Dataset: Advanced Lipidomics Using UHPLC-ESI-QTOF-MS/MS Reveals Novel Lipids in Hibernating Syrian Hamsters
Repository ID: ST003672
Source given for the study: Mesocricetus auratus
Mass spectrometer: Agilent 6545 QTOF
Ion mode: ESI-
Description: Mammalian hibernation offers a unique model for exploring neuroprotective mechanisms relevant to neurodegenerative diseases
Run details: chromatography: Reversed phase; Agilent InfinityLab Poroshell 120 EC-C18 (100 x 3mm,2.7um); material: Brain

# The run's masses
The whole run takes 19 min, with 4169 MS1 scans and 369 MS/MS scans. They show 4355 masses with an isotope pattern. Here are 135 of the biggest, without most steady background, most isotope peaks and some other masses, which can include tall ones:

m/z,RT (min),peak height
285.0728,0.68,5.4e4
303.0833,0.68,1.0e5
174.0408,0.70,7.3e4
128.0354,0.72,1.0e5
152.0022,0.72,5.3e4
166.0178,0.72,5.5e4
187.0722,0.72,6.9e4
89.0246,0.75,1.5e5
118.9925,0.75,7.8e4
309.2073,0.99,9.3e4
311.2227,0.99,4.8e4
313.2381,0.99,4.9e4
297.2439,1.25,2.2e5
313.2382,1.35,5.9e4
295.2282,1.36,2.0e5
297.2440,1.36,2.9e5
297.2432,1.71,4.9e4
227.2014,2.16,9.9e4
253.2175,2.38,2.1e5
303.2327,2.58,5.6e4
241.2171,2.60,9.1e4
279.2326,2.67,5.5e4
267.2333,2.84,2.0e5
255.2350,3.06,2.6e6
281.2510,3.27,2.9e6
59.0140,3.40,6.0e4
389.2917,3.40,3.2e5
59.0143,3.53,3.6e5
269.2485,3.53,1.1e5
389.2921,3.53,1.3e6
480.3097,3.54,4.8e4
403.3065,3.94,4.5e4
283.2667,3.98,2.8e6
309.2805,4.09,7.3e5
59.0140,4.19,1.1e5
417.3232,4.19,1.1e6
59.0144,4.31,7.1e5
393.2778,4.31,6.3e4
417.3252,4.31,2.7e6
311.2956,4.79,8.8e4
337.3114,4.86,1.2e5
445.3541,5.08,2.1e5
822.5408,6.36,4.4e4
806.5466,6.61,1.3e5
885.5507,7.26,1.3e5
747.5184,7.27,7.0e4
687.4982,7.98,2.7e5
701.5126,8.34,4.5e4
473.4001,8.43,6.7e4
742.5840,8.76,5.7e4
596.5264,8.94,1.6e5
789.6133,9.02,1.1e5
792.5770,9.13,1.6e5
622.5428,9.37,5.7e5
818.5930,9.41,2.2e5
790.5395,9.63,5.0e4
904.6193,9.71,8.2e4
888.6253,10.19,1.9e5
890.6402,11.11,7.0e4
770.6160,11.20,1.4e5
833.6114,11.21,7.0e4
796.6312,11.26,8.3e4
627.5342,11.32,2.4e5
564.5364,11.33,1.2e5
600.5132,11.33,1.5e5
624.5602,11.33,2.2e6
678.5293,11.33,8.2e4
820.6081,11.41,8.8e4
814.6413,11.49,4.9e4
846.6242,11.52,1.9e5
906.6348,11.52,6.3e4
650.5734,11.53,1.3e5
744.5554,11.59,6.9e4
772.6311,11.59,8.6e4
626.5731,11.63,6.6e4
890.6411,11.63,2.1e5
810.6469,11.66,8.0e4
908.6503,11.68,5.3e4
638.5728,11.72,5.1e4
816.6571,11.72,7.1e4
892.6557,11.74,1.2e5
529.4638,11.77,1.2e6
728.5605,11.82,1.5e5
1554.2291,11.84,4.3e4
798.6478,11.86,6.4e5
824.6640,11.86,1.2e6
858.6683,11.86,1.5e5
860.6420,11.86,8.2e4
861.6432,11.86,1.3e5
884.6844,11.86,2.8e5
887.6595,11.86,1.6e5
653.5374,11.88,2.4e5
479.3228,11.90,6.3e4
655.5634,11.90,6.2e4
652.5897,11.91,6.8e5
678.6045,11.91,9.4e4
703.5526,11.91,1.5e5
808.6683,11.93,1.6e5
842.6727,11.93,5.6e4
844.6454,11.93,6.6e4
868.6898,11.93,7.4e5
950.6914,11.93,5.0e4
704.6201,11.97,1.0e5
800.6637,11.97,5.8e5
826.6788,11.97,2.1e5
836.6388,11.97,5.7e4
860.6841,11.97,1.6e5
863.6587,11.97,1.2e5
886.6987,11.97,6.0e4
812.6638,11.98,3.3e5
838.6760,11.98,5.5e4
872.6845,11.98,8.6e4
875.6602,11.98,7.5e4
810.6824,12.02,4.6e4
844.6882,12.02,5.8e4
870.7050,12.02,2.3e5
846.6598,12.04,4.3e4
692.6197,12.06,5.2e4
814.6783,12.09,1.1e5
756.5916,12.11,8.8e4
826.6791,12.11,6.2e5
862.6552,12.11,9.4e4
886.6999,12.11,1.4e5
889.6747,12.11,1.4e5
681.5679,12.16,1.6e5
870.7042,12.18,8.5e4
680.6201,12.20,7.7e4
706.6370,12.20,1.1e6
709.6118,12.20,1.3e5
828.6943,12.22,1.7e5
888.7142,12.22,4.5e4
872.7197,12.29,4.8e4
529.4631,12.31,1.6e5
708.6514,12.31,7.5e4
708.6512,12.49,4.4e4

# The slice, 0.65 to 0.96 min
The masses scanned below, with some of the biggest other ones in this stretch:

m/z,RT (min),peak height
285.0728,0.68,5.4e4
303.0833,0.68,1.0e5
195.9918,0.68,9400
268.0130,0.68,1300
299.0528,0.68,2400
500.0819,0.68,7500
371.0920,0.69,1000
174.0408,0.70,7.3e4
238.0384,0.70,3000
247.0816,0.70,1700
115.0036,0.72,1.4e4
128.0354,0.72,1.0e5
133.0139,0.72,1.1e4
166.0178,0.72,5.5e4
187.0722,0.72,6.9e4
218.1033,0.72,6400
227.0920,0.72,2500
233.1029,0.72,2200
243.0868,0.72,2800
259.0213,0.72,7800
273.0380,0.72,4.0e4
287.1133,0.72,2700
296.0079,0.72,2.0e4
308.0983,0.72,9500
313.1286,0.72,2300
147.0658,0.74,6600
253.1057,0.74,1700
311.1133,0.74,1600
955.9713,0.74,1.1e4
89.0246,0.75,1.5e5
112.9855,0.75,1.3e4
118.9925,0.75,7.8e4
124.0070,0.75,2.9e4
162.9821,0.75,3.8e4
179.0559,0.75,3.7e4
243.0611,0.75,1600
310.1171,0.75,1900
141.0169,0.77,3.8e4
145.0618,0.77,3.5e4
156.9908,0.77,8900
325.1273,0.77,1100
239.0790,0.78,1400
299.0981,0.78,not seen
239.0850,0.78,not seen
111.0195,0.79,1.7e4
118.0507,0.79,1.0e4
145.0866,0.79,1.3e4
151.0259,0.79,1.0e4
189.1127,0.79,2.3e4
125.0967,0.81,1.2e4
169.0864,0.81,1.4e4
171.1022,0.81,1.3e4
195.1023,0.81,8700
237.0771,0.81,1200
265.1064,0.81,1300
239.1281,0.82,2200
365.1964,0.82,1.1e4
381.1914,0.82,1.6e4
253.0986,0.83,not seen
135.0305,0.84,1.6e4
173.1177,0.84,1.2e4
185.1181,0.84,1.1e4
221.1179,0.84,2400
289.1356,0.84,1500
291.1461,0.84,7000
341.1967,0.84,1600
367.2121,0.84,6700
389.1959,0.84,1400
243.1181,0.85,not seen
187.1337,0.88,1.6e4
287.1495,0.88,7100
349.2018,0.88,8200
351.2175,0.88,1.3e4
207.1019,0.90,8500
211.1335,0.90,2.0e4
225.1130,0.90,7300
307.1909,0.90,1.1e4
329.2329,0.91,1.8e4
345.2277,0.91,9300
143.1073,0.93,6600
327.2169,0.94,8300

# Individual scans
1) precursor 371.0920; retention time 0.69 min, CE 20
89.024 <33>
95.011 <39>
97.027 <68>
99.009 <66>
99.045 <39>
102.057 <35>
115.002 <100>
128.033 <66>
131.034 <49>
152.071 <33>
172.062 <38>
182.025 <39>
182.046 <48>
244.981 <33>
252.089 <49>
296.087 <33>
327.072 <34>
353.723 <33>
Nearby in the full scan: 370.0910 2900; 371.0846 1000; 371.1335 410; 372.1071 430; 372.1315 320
Fragments with one fitting formula: 115.002 C4H3O4-, 102.057 C4H8NO2-.

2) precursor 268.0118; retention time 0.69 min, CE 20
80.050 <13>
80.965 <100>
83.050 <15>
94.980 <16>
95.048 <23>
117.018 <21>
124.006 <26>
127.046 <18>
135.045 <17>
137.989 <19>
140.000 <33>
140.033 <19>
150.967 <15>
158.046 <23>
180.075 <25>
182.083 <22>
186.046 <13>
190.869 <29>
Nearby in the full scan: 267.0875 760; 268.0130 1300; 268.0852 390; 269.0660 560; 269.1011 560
Candidate ion formulas, none certain: C7H10NO8S-, score 0.15.

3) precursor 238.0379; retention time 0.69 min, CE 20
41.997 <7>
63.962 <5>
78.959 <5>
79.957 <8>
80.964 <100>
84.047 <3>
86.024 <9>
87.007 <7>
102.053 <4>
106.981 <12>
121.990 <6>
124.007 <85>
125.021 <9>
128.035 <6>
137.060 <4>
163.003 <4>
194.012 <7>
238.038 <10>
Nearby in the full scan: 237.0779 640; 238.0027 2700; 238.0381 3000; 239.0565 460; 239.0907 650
Fragments with one fitting formula: 87.007 C3H3O3-, 86.024 C3H4NO2-. Candidate ion formulas, none certain: C7H12NO6S-, score 0.33. The spectrum may be mixed.

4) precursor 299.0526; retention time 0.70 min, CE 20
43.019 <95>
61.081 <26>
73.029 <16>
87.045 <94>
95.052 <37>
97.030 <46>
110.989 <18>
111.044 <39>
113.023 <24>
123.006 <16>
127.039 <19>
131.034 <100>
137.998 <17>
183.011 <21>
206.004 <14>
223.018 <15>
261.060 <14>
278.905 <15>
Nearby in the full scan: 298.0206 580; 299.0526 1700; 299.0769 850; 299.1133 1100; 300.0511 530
Fragments with one fitting formula: 95.052 C6H7O-, 87.045 C4H7O2-, 73.029 C3H5O2-, 43.019 C2H3O-. The spectrum may be mixed.

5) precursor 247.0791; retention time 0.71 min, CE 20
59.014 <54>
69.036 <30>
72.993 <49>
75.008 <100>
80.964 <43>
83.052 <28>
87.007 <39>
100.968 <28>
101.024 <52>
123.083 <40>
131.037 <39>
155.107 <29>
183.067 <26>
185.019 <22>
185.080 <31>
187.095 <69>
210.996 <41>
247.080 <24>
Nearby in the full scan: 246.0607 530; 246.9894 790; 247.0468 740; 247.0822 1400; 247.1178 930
Fragments with one fitting formula: 87.007 C3H3O3-, 83.052 C5H7O-, 75.008 C2H3O3-, 72.993 C2HO3-, 59.014 C2H3O2-.

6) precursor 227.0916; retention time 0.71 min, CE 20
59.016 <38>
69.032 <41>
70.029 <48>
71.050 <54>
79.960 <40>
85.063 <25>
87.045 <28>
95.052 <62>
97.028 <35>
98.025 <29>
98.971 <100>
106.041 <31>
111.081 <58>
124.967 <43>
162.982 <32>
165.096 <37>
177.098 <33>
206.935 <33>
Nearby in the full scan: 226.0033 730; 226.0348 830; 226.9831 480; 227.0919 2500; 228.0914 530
Tentative composition C11H15O5-. Some main peaks are unassigned, so the spectrum may be mixed.

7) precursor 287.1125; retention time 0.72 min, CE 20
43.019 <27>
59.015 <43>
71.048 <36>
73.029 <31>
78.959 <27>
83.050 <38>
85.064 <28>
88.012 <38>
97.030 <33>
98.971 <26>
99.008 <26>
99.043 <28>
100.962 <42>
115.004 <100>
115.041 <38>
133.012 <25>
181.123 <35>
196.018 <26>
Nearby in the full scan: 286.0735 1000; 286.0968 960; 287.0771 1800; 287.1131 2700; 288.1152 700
Fragments with one fitting formula: 73.029 C3H5O2-, 59.015 C2H3O2-, 43.019 C2H3O-.

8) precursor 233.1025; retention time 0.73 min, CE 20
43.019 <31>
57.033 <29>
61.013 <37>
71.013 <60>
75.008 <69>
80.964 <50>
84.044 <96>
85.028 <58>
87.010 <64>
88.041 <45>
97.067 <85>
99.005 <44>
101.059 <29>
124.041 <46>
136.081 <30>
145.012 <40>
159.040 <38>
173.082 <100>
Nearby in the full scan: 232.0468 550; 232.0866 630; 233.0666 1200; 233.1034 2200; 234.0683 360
Tentative composition C10H17O6-. Estimated probability 0.57.
Peak assignments:
43.019 = C2H3O-
57.033 = C3H5O-
71.013 = C3H3O2-
75.008 = C2H3O3-
85.028 = C4H5O2-
87.010 = C3H3O3-
97.067 = C6H9O-
101.059 = C5H9O2-
173.082 = C8H13O4-

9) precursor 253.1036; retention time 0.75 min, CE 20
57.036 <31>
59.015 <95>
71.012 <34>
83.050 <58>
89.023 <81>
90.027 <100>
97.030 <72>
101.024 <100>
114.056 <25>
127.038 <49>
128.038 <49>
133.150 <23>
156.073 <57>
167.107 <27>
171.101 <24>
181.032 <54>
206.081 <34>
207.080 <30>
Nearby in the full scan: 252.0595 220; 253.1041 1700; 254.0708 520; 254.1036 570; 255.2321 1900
Fragments with one fitting formula: 89.023 C3H5O3-, 71.012 C3H3O2-, 59.015 C2H3O2-, 57.036 C3H5O-. Often a marker: 89.023 (lactate); isomers are possible.

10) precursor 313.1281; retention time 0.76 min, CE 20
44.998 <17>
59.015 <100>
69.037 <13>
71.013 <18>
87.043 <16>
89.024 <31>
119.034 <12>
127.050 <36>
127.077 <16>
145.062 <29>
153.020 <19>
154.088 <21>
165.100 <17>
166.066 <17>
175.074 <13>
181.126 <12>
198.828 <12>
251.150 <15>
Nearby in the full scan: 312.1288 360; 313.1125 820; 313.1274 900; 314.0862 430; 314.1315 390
Fragments with one fitting formula: 87.043 C4H7O2-, 71.013 C3H3O2-, 59.015 C2H3O2-.

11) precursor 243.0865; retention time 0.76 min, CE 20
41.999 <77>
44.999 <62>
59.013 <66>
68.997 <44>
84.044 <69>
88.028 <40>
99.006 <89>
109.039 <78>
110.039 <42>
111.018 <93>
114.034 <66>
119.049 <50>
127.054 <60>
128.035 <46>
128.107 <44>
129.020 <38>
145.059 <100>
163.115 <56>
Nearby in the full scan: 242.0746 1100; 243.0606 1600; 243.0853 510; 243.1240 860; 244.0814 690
Fragments with one fitting formula: 111.018 C4H3N2O2-, 59.013 C2H3O2-. The spectrum may be mixed.

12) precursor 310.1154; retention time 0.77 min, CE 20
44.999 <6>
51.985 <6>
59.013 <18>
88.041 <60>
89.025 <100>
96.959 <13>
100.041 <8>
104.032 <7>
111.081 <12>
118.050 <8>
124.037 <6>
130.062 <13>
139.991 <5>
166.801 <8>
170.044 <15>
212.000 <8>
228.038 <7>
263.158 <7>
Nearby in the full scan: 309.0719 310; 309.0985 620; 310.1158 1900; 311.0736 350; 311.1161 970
Fragments with one fitting formula: 118.050 C4H8NO3-, 100.041 C4H6NO2-, 88.041 C3H6NO2-, 59.013 C2H3O2-.

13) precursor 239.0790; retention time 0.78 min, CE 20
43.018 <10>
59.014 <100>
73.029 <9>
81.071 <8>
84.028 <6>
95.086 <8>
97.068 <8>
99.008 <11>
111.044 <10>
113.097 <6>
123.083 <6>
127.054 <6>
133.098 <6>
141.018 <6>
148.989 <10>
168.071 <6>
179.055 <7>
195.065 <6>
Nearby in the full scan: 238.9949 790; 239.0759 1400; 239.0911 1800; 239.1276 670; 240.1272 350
Tentative composition C8H15O8-. Estimated probability 0.66.
Peak assignments:
43.018 = C2H3O-
59.014 = C2H3O2-
73.029 = C3H5O2-
81.071 = C6H9-
99.008 = C4H3O3-
111.044 = C6H7O2-
141.018 = C6H5O4-
179.055 = C6H11O6-

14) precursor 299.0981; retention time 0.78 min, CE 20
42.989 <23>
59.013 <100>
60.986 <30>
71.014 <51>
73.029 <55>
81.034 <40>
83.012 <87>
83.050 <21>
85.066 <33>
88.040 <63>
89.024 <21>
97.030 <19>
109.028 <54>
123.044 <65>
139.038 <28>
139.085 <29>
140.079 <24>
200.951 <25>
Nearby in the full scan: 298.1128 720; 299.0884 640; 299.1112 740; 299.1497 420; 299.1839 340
Fragments with one fitting formula: 89.024 C3H5O3-, 88.040 C3H6NO2-, 73.029 C3H5O2-, 71.014 C3H3O2-, 59.013 C2H3O2-. Often a marker: 89.024 (lactate); isomers are possible.

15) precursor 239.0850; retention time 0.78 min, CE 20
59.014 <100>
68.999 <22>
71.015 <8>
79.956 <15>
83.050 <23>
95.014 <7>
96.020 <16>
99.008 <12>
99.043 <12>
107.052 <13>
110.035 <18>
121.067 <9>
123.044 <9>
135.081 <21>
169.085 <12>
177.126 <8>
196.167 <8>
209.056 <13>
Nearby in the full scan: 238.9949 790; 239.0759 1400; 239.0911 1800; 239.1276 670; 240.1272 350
Fragments with one fitting formula: 71.015 C3H3O2-, 59.014 C2H3O2-. Candidate ion formulas, none certain: C11H15N2O2S-, score 0.37.

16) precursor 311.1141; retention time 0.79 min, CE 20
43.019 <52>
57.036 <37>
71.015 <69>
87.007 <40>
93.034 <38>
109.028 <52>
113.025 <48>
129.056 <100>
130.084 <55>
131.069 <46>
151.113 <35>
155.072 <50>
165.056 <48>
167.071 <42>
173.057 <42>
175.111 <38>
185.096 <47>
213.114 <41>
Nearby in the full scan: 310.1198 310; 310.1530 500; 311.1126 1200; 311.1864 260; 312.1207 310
Tentative composition C15H19O7-. Estimated probability 0.59.
Peak assignments:
43.019 = C2H3O-
57.036 = C3H5O-
71.015 = C3H3O2-
87.007 = C3H3O3-
93.034 = C6H5O-
109.028 = C6H5O2-
113.025 = C5H5O3-
129.056 = C6H9O3-
151.113 = C10H15O-
155.072 = C8H11O3-
165.056 = C9H9O3-
167.071 = C9H11O3-
175.111 = C12H15O-
185.096 = C13H13O-
213.114 = C11H17O4-

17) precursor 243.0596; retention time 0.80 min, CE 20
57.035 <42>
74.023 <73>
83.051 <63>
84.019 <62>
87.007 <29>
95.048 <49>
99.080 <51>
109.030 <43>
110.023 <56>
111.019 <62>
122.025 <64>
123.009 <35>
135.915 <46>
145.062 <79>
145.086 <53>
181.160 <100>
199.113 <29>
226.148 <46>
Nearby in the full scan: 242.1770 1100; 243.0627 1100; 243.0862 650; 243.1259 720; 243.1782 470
Losses from the precursor: C5H8O4 to 111.019. Fragments with one fitting formula: 87.007 C3H3O3-, 74.023 C2H4NO2-, 57.035 C3H5O-. Often a marker: 74.023 (glycinate); isomers are possible.

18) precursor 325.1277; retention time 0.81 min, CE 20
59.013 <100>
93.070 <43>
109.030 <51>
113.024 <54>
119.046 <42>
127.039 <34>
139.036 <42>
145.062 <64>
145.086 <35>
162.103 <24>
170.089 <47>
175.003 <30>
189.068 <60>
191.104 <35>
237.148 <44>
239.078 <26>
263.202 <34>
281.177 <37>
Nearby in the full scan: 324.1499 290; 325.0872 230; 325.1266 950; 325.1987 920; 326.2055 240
Losses from the precursor: C6H12O6 to 145.062. Fragments with one fitting formula: 59.013 C2H3O2-. The spectrum may be mixed.

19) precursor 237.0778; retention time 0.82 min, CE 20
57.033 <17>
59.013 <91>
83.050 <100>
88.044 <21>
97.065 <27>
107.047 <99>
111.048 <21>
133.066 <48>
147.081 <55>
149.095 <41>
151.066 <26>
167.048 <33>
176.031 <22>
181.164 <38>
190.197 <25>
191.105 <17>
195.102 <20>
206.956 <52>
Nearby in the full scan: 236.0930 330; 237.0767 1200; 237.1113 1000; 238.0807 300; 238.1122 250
Fragments with one fitting formula: 59.013 C2H3O2-, 57.033 C3H5O-.

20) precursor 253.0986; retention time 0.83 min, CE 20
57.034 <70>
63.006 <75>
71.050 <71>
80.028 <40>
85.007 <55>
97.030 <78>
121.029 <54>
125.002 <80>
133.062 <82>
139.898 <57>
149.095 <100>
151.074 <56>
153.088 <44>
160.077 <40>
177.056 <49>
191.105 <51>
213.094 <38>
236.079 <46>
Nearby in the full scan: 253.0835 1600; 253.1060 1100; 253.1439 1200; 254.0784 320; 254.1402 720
Fragments with one fitting formula: 57.034 C3H5O-.

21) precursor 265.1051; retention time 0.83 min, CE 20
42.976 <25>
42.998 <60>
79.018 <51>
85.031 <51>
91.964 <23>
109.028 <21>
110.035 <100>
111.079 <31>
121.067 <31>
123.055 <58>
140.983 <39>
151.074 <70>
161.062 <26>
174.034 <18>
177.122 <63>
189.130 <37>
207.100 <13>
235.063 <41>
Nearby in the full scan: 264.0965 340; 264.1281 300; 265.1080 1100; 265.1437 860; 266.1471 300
Fragments with one fitting formula: 85.031 C4H5O2-. Candidate ion formulas, none certain: C9H17N2O7-, score 0.17.

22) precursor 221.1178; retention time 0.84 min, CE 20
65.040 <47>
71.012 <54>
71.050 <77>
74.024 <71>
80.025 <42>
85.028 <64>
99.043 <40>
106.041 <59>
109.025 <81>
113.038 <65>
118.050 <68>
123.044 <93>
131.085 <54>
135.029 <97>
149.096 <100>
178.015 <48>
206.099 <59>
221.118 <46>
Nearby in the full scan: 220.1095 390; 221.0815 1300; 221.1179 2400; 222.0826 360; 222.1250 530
Fragments with one fitting formula: 71.012 C3H3O2-.

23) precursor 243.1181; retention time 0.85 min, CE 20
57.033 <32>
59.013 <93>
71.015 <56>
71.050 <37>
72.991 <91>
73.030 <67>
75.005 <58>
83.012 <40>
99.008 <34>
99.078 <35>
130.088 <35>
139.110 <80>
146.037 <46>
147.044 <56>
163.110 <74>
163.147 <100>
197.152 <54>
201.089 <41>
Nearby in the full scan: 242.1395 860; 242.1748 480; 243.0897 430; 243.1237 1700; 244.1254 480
Fragments with one fitting formula: 73.030 C3H5O2-, 71.015 C3H3O2-, 59.013 C2H3O2-, 57.033 C3H5O-.

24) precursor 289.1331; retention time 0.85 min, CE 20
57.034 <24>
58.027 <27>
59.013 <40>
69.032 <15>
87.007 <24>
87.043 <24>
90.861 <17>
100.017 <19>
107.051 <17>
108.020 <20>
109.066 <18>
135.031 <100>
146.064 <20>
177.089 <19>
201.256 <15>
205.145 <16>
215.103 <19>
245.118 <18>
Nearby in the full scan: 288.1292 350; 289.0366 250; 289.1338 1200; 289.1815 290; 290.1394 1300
Fragments with one fitting formula: 87.007 C3H3O3-, 59.013 C2H3O2-, 57.034 C3H5O-.

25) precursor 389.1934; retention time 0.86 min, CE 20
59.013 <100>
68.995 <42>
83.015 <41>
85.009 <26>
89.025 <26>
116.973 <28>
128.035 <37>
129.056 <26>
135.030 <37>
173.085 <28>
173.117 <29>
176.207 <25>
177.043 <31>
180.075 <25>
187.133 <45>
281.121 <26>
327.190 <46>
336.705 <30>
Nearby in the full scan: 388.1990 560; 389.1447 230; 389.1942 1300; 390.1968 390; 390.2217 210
Tentative composition C20H30NaO6-. This ion alone may not settle the call. Estimated probability 0.81.
Peak assignments:
59.013 = C2H3O2-
68.995 = CH2NaO2-
83.015 = C4H3O2-
89.025 = C3H5O3-
129.056 = C6H9O3-
135.030 = C4H7O5-
173.117 = C9H17O3-
187.133 = C10H19O3-
327.190 = C19H28NaO3-

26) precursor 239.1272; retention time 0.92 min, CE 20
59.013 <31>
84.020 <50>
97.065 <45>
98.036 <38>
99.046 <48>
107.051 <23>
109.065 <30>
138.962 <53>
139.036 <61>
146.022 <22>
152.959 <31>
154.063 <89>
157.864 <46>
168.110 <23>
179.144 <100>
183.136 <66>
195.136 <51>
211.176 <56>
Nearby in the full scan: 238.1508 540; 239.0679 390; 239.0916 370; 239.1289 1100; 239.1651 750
Losses from the precursor: CO2 to 195.136. Fragments with one fitting formula: 59.013 C2H3O2-. The spectrum may be mixed.

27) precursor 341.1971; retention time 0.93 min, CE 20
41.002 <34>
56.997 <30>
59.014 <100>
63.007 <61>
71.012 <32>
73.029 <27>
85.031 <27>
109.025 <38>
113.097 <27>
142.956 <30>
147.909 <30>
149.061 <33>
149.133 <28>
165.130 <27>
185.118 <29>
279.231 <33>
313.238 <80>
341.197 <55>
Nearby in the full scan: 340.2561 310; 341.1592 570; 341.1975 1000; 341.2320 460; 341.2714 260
Tentative composition C18H29O6-. Estimated probability 0.57. The spectrum may be mixed.
Peak assignments:
41.002 = C2HO-
56.997 = C2HO2-
59.014 = C2H3O2-
63.007 = CH3O3-
71.012 = C3H3O2-
73.029 = C3H5O2-
85.031 = C4H5O2-
113.097 = C7H13O-
149.061 = C9H9O2-
149.133 = C11H17-
165.130 = C11H17O-
185.118 = C10H17O3-
341.197 = precursor

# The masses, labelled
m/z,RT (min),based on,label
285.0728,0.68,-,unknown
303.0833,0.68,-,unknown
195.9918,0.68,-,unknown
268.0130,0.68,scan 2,unknown
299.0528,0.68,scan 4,unknown
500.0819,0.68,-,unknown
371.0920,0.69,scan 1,unknown
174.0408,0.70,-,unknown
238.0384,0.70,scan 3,unknown
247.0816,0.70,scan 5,unknown
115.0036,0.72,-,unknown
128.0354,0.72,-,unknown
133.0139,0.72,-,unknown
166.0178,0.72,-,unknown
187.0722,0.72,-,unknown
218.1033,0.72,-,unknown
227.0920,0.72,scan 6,tentatively C11H15O5- (the spectrum may be mixed)
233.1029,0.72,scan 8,tentatively C10H17O6-
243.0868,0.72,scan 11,unknown
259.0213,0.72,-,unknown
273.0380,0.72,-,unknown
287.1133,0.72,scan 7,unknown
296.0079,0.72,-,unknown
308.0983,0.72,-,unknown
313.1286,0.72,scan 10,unknown
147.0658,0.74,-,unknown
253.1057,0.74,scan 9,unknown
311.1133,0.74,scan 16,tentatively C15H19O7-
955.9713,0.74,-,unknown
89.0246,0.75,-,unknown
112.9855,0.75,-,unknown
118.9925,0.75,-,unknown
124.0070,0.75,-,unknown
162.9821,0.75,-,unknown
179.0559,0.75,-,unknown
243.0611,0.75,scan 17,unknown
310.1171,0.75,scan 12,unknown
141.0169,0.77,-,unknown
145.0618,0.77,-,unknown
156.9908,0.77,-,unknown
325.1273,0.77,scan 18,unknown
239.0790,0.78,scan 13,tentatively C8H15O8-
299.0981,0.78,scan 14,unknown
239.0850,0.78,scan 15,unknown
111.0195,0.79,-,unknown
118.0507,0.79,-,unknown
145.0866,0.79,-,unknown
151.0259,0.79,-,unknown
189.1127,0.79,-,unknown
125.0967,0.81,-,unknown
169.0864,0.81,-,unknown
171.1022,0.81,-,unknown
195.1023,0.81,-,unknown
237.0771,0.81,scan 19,unknown
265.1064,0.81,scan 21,unknown
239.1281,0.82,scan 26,unknown
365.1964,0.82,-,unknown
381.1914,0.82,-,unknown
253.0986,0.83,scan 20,unknown
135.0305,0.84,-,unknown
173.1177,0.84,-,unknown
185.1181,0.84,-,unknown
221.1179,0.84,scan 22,unknown
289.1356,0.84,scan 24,unknown
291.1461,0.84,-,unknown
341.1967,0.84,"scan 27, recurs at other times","tentatively C18H29O6- (the spectrum may be mixed) (perhaps background, or a peak's tail)"
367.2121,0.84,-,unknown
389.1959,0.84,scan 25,tentatively C20H30NaO6-
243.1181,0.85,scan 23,unknown
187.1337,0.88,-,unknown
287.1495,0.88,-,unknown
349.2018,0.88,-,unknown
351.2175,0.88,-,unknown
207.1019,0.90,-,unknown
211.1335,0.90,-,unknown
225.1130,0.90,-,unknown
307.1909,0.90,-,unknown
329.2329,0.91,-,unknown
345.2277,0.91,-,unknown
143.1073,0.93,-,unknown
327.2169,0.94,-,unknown